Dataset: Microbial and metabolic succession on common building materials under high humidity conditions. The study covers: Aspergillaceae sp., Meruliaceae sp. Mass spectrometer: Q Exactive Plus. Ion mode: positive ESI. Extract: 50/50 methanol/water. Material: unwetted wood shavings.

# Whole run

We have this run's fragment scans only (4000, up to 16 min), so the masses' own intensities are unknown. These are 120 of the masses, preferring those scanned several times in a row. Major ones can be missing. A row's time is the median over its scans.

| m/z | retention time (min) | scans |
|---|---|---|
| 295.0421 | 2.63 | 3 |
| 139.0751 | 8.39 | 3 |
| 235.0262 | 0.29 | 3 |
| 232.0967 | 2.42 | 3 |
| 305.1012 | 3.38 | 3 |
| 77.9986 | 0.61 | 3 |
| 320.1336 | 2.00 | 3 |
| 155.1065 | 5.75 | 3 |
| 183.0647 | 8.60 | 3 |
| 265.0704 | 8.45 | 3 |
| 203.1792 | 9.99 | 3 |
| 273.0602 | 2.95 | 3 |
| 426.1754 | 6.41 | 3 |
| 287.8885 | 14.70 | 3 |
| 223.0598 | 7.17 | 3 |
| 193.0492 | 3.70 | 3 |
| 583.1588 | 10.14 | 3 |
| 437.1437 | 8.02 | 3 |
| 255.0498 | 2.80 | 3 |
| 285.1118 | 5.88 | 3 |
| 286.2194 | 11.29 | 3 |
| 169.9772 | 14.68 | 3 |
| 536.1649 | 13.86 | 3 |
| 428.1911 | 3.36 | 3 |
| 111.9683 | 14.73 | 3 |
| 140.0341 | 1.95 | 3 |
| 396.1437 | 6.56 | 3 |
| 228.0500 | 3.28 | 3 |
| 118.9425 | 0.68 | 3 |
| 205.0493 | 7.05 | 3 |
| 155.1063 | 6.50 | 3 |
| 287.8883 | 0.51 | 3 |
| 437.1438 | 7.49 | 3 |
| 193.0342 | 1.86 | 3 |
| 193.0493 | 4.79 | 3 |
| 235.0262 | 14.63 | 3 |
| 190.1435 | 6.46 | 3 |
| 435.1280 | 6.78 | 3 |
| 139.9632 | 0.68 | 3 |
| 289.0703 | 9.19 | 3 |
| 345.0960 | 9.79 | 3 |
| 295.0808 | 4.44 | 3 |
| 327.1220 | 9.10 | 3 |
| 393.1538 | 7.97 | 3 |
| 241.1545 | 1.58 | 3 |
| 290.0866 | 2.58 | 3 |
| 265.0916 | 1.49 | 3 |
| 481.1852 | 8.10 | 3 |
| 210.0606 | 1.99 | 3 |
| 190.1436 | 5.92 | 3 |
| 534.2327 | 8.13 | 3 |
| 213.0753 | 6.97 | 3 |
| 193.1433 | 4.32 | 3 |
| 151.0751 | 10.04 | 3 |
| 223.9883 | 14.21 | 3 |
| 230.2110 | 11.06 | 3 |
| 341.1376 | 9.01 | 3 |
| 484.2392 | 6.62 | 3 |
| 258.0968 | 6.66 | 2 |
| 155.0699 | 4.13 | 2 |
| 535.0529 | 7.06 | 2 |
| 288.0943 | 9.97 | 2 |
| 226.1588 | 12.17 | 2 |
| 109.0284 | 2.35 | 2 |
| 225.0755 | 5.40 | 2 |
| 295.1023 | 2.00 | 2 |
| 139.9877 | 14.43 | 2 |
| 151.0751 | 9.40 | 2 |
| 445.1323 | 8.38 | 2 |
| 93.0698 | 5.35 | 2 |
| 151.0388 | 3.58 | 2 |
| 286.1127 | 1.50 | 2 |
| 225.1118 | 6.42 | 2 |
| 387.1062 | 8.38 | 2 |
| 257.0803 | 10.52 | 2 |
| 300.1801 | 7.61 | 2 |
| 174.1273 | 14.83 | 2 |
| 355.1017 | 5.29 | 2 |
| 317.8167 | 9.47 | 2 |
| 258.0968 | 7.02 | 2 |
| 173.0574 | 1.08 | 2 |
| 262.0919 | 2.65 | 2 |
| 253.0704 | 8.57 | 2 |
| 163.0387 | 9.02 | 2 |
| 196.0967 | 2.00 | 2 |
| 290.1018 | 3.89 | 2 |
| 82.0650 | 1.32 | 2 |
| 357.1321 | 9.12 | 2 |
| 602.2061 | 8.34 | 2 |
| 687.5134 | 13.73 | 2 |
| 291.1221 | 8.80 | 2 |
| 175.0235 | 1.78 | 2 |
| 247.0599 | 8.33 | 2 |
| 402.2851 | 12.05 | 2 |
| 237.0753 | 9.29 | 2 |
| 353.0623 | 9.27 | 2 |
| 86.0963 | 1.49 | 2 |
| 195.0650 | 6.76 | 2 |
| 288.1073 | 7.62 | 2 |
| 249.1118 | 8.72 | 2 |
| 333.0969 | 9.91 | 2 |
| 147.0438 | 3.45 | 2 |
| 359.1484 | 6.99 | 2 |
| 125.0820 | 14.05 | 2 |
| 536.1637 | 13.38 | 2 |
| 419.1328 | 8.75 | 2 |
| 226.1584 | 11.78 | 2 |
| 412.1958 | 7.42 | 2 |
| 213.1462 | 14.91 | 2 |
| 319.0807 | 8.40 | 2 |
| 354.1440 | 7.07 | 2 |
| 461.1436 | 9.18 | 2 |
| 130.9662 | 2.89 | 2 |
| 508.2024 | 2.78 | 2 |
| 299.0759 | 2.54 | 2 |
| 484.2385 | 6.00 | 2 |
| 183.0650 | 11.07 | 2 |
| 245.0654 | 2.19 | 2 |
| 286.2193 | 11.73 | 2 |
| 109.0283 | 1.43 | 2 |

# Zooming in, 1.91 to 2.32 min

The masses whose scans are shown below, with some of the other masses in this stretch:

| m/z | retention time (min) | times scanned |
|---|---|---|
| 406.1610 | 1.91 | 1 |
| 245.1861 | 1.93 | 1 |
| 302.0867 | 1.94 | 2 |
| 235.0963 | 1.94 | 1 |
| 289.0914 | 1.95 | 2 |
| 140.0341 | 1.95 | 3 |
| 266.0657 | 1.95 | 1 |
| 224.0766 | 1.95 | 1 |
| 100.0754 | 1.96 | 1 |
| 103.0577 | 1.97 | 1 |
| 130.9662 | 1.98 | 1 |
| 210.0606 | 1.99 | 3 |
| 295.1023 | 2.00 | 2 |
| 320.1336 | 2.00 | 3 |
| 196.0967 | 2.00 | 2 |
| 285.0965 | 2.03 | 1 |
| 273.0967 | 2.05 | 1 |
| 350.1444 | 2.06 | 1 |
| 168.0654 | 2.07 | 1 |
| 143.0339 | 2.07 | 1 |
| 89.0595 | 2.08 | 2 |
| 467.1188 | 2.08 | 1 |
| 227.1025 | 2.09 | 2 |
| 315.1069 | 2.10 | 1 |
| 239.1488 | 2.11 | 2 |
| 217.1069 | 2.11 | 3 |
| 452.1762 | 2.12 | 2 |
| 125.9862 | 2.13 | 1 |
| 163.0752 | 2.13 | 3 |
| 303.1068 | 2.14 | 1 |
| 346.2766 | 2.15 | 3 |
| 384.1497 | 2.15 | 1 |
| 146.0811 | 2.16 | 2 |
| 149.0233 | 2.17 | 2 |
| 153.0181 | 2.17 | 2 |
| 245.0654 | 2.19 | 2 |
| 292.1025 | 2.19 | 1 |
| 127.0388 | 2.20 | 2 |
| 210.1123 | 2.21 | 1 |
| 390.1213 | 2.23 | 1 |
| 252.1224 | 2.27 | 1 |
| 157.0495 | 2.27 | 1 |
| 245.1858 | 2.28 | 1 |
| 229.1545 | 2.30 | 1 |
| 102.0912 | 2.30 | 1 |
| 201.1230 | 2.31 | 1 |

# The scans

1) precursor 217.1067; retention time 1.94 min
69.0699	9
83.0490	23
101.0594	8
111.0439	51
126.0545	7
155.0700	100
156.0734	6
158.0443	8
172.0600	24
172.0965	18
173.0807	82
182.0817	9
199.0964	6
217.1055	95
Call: Ion formula C10H17O5+; adduct and structure open. Estimated probability 0.99.
Peak formulas, by exact mass: 217.1055 = C10H17O5+ precursor; 199.0964 = C10H15O4+ (H2O lost); 173.0807 = C8H13O4+ (C2H4O lost); 155.0700 = C8H11O3+ (C2H6O2 lost); 111.0439 = C6H7O2+; 101.0594 = C5H9O2+; 83.0490 = C5H7O+; 69.0699 = C5H9+

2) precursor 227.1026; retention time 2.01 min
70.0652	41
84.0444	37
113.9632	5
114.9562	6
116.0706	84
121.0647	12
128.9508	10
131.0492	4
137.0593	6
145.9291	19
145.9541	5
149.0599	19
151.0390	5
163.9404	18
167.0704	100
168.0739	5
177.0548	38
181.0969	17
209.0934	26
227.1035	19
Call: C10H15N2O4+; most likely C10H14N2O4 as [M+H]+. No structure assigned. Estimated probability 0.75. Class: Carboxylic acids and derivatives.
Peak formulas, by exact mass: 227.1035 = C10H15N2O4+ precursor; 181.0969 = C9H13N2O2+ (CH2O2 lost); 167.0704 = C9H11O3+ (CH4N2O lost); 151.0390 = C8H7O3+ (C2H8N2O lost); 149.0599 = C9H9O2+ (CH6N2O2 lost); 137.0593 = C8H9O2+ (C2H6N2O2 lost); 131.0492 = C9H7O+; 121.0647 = C8H9O+; 116.0706 = C5H10NO2+; 84.0444 = C4H6NO+; 70.0652 = C4H8N+

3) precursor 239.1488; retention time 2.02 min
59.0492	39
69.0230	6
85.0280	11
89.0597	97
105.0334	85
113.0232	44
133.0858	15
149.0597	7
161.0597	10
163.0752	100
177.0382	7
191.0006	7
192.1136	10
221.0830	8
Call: Ion formula C10H23O6+; adduct and structure open. Estimated probability 0.97.
Peak formulas, by exact mass: 133.0858 = C6H13O3+; 113.0232 = C5H5O3+; 105.0334 = C7H5O+; 89.0597 = C4H9O2+; 85.0280 = C4H5O2+; 59.0492 = C3H7O+

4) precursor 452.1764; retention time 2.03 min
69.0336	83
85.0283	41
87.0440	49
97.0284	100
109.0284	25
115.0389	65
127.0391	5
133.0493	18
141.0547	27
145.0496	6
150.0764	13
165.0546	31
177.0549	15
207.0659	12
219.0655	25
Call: [M+NH4]+ of C18H26O12; a weak lead is COc1cc(OC2OC(COC3OCC(O)(CO)C3O)C(O)C(O)C2O)ccc1O or something close to it. Estimated probability 0.52.
Peak formulas, by exact mass: 219.0655 = C12H11O4+; 207.0659 = C11H11O4+; 177.0549 = C10H9O3+; 165.0546 = C9H9O3+; 150.0764 = C5H12NO4+; 145.0496 = C6H9O4+; 141.0547 = C7H9O3+; 133.0493 = C5H9O4+; 127.0391 = C6H7O3+; 115.0389 = C5H7O3+; 109.0284 = C6H5O2+; 97.0284 = C5H5O2+; 87.0440 = C4H7O2+; 85.0283 = C4H5O2+; 69.0336 = C4H5O+
Possible structures for C18H26O12 [M+NH4]+ (probability): COc1cc(OC2OC(COC3OCC(O)(CO)C3O)C(O)C(O)C2O)ccc1O (0.32); COc1cc(OC2OC(CO)C(O)C(O)C2OC2OCC(O)(CO)C2O)ccc1O (0.05); not listed (0.63)

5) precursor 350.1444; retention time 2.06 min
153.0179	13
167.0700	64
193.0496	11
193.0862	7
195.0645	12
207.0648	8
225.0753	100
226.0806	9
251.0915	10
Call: Best ion formula, uncertain: C14H24NO9+. Estimated probability 0.61.
Peak formulas, by exact mass: 251.0915 = C13H15O5+; 225.0753 = C11H13O5+; 207.0648 = C11H11O4+; 193.0862 = C11H13O3+; 167.0700 = C9H11O3+; 153.0179 = C7H5O4+

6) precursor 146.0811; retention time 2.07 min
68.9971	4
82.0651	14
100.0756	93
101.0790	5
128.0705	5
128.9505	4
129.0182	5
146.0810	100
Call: C6H12NO3+; most likely C6H11NO3 as [M+H]+. No structure assigned. Estimated probability 0.96. Class: Carboxylic acids and derivatives.
Peak formulas, by exact mass: 146.0810 = C6H12NO3+ precursor; 128.0705 = C6H10NO2+ (H2O lost); 100.0756 = C5H10NO+ (CH2O2 lost); 82.0651 = C5H8N+ (CH2O2 + H2O lost); 68.9971 = C3HO2+
Possible structures for C6H11NO3 [M+H]+ (probability): CN1CC(O)CC1C(=O)O (0.07); O=C(O)C1CCC(O)CN1 (0.06); not listed (0.87)

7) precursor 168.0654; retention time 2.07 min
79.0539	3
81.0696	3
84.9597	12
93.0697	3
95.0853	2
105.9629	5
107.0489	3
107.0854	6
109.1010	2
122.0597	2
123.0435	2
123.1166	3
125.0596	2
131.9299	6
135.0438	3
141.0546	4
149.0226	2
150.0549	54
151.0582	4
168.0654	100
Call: C8H10NO3+; most likely C8H9NO3 as [M+H]+. No structure assigned. Estimated probability 0.82.
Peak formulas, by exact mass: 168.0654 = C8H10NO3+ precursor; 150.0549 = C8H8NO2+ (H2O lost); 141.0546 = C7H9O3+ (HCN lost); 125.0596 = C7H9O2+ (HNCO lost); 123.0435 = C7H7O2+ (CH3NO lost); 122.0597 = C7H8NO+ (CH2O2 lost); 107.0489 = C7H7O+ (CH3NO2 lost); 93.0697 = C7H9+ (CHNO3 lost); 81.0696 = C6H9+ (C2HNO3 lost); 79.0539 = C6H7+ (C2H3NO3 lost)

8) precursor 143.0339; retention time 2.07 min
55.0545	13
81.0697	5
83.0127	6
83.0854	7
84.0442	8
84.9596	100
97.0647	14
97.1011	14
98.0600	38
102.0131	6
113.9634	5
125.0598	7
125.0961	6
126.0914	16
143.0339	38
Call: C6H7O4+; most likely C6H6O4 as [M+H]+. No structure assigned. Much of the strong signal is not assigned to this ion.

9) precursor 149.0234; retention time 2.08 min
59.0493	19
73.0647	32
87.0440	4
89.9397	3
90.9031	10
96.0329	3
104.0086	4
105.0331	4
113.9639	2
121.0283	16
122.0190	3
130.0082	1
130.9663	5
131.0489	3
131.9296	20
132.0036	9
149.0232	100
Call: Best ion formula, uncertain: C8H5O3+. Possibly formed in the source.

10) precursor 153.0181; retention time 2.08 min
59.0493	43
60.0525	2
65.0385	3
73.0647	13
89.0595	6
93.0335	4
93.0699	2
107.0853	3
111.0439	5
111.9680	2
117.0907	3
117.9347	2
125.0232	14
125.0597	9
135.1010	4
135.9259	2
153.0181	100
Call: Best ion formula, uncertain: C7H5O4+.

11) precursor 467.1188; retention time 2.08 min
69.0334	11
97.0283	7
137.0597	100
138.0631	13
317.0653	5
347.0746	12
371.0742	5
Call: Fragments with one fitting formula: 97.0283 C5H5O2+, 69.0334 C4H5O+. Formula candidates: C22H19N4O8+ 0.20.

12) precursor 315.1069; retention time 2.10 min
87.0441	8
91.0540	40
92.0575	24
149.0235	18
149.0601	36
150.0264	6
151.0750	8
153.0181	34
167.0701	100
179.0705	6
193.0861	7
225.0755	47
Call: Best ion formula, uncertain: C14H19O8+. Estimated probability 0.64.
Peak formulas, by exact mass: 225.0755 = C11H13O5+ (C3H6O3 lost); 193.0861 = C11H13O3+; 179.0705 = C10H11O3+; 167.0701 = C9H11O3+; 153.0181 = C7H5O4+; 151.0750 = C9H11O2+; 149.0601 = C9H9O2+; 149.0235 = C8H5O3+; 91.0540 = C7H7+; 87.0441 = C4H7O2+

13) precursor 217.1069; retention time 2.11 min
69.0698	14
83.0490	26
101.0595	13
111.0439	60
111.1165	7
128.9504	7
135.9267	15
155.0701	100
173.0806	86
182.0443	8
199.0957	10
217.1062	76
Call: [M+H]+ of C10H16O5; best candidate, uncertain: Lactone G (AA-DEG), O=C1CCCCC(=O)OCCOCCO1. Estimated probability 0.61.
Peak formulas, by exact mass: 217.1062 = C10H17O5+ precursor; 199.0957 = C10H15O4+ (H2O lost); 173.0806 = C8H13O4+ (C2H4O lost); 155.0701 = C8H11O3+ (C2H6O2 lost); 111.1165 = C8H15+; 111.0439 = C6H7O2+; 101.0595 = C5H9O2+; 83.0490 = C5H7O+; 69.0698 = C5H9+
Possible structures for C10H16O5 [M+H]+ (probability): Lactone G (AA-DEG), O=C1CCCCC(=O)OCCOCCO1 (0.61); not listed (0.39)

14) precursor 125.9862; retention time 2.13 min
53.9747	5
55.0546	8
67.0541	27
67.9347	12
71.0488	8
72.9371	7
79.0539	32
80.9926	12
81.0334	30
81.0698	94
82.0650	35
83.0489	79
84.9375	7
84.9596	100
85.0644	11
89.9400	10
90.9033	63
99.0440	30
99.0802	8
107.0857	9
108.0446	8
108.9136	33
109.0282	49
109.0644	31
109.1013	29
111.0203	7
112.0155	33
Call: Unknown.

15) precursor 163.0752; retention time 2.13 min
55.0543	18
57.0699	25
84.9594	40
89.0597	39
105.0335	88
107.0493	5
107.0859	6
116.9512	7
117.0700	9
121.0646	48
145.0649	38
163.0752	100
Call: C10H11O2+; most likely C10H10O2 as [M+H]+. No structure assigned. Estimated probability 0.79.
Peak formulas, by exact mass: 163.0752 = C10H11O2+ precursor; 145.0649 = C10H9O+ (H2O lost); 121.0646 = C8H9O+ (C2H2O lost); 117.0700 = C9H9+ (CH2O2 lost); 107.0859 = C8H11+ (C2O2 lost); 107.0493 = C7H7O+ (C3H4O lost); 105.0335 = C7H5O+ (C3H6O lost); 55.0543 = C4H7+
Possible structures for C10H10O2 [M+H]+ (probability): Benzoylacetone, CC(=O)CC(=O)c1ccccc1 (0.17); not listed (0.83)

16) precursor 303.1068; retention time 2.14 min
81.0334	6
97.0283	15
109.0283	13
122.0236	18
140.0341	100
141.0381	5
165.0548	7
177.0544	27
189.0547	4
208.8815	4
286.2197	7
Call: Ion formula C13H19O8+; adduct and structure open. This ion alone may not settle the call. Much of the strong signal is not assigned to this ion.

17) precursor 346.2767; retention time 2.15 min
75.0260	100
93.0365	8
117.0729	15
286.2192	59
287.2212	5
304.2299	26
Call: Neutral losses: C3H6 to 304.2299. Formula candidates: C19H40NO2S+ 0.49.

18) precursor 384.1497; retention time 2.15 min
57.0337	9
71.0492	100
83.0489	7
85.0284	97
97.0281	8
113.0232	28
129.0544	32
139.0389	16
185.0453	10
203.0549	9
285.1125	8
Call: Ion formula C14H26NO11+; adduct and structure open. Estimated probability 0.95. Class: Organooxygen compounds.
Peak formulas, by exact mass: 203.0549 = C8H11O6+; 139.0389 = C7H7O3+; 129.0544 = C6H9O3+; 113.0232 = C5H5O3+; 97.0281 = C5H5O2+; 85.0284 = C4H5O2+; 83.0489 = C5H7O+; 71.0492 = C4H7O+; 57.0337 = C3H5O+

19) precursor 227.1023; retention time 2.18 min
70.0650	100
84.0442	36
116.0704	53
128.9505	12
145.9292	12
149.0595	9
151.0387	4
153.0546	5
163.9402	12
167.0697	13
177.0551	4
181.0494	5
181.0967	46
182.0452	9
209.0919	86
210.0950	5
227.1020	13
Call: [M+H]+ of C10H14N2O4. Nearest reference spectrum PyroGlu-Pro, O=C1CCC(C(=O)N2CCCC2C(=O)O)N1; the fit is partial, so an isomer is as likely. Compound class: Organic acids and derivatives / Carboxylic acids and derivatives.
Peak formulas, by exact mass: 227.1020 = C10H15N2O4+ precursor; 209.0919 = C10H13N2O3+ (H2O lost); 181.0967 = C9H13N2O2+ (CH2O2 lost); 116.0704 = C5H10NO2+; 84.0442 = C4H6NO+; 70.0650 = C4H8N+

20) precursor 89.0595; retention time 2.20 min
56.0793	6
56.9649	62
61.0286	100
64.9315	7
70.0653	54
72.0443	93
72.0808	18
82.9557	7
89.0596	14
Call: Neutral losses: C2H4 to 61.0286. Fragments with one fitting formula: 61.0286 C2H5O2+.

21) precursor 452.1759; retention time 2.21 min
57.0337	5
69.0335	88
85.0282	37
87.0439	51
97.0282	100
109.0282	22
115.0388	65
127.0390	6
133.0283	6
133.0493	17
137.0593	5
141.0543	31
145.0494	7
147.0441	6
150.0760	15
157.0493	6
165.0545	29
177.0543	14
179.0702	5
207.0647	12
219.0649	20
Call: [M+NH4]+ of C18H26O12; a weak lead is COc1cc(OC2OC(COC3OCC(O)(CO)C3O)C(O)C(O)C2O)ccc1O or something close to it. Estimated probability 0.52.
Peak formulas, by exact mass: 219.0649 = C12H11O4+; 207.0647 = C11H11O4+; 179.0702 = C10H11O3+; 177.0543 = C10H9O3+; 165.0545 = C9H9O3+; 157.0493 = C7H9O4+; 150.0760 = C5H12NO4+; 147.0441 = C9H7O2+; 145.0494 = C6H9O4+; 141.0543 = C7H9O3+; 137.0593 = C8H9O2+; 133.0493 = C5H9O4+; 133.0283 = C8H5O2+; 127.0390 = C6H7O3+; 115.0388 = C5H7O3+; 109.0282 = C6H5O2+; 97.0282 = C5H5O2+; 87.0439 = C4H7O2+; 85.0282 = C4H5O2+; 69.0335 = C4H5O+; 57.0337 = C3H5O+
Possible structures for C18H26O12 [M+NH4]+ (probability): COc1cc(OC2OC(COC3OCC(O)(CO)C3O)C(O)C(O)C2O)ccc1O (0.32); COc1cc(OC2OC(CO)C(O)C(O)C2OC2OCC(O)(CO)C2O)ccc1O (0.05); not listed (0.63)

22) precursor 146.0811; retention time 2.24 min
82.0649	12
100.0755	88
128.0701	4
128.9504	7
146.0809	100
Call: C6H12NO3+; most likely C6H11NO3 as [M+H]+. No structure assigned. Estimated probability 0.98. Class: Carboxylic acids and derivatives.
Peak formulas, by exact mass: 146.0809 = C6H12NO3+ precursor; 128.0701 = C6H10NO2+ (H2O lost); 100.0755 = C5H10NO+ (CH2O2 lost); 82.0649 = C5H8N+ (CH2O2 + H2O lost)
Possible structures for C6H11NO3 [M+H]+ (probability): CN1CC(O)CC1C(=O)O (0.07); O=C(O)C1CCC(O)CN1 (0.06); not listed (0.87)

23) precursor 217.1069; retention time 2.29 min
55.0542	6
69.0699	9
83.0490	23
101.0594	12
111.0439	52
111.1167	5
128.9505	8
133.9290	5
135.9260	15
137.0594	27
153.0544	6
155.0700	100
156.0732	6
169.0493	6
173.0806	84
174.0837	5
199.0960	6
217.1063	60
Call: Ion formula C10H17O5+; adduct and structure open. Estimated probability 0.99.
Peak formulas, by exact mass: 217.1063 = C10H17O5+ precursor; 199.0960 = C10H15O4+ (H2O lost); 173.0806 = C8H13O4+ (C2H4O lost); 169.0493 = C8H9O4+; 155.0700 = C8H11O3+ (C2H6O2 lost); 153.0544 = C8H9O3+; 137.0594 = C8H9O2+; 111.1167 = C8H15+; 111.0439 = C6H7O2+; 101.0594 = C5H9O2+; 83.0490 = C5H7O+; 69.0699 = C5H9+; 55.0542 = C4H7+

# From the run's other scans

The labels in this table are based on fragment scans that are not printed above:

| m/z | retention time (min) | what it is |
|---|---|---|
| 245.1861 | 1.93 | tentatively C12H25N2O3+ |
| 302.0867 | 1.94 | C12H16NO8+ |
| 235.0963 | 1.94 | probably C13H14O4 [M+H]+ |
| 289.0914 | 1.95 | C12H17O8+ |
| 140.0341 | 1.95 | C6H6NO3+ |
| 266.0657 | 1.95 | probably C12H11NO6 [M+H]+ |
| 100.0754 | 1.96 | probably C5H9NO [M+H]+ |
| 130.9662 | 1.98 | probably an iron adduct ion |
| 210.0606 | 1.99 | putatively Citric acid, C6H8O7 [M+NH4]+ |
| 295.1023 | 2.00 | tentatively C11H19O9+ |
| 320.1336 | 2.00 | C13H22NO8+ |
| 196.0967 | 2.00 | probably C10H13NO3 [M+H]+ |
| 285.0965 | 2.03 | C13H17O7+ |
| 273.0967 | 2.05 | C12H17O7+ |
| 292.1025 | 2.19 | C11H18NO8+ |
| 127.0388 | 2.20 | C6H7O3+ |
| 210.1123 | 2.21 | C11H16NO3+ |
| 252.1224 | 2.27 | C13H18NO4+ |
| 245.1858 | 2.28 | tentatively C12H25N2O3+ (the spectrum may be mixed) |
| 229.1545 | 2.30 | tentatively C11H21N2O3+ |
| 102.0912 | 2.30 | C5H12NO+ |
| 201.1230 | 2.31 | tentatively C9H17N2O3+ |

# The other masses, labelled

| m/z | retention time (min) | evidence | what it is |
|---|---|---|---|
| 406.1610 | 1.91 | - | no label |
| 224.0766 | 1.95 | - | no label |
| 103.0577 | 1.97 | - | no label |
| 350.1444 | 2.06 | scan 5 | tentatively C14H24NO9+ |
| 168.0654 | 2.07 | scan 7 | probably C8H9NO3 [M+H]+ |
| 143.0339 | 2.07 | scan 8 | probably C6H6O4 [M+H]+ (the spectrum may be mixed) |
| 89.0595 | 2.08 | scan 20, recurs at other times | no label (perhaps background, or a peak's tail) |
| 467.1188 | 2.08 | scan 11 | no label |
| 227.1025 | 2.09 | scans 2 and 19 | tentatively PyroGlu-Pro or an isomer, C10H14N2O4 [M+H]+ |
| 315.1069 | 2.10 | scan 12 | tentatively C14H19O8+ |
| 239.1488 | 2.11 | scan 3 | C10H23O6+ |
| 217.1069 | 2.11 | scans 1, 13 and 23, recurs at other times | tentatively Lactone G (AA-DEG), C10H16O5 [M+H]+, usually a lab contaminant (perhaps background, or a peak's tail) |
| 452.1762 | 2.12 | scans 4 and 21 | tentatively COc1cc(OC2OC(COC3OCC(O)(CO)C3O)C(O)C(O)C2O)ccc1O or an isomer, C18H26O12 [M+NH4]+ |
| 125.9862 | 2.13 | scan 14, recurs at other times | no label (perhaps background, or a peak's tail) |
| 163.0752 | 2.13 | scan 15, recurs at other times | probably C10H10O2 [M+H]+ (perhaps background, or a peak's tail) |
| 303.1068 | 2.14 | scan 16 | probably C13H19O8+ (the spectrum may be mixed) |
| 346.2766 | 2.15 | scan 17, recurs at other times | no label (perhaps background, or a peak's tail) |
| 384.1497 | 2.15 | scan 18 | C14H26NO11+ |
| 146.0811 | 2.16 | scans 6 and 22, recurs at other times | probably C6H11NO3 [M+H]+ (perhaps background, or a peak's tail) |
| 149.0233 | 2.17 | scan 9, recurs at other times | tentatively C8H5O3+ (perhaps background, or a peak's tail) |
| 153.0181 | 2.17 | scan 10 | tentatively C7H5O4+ |
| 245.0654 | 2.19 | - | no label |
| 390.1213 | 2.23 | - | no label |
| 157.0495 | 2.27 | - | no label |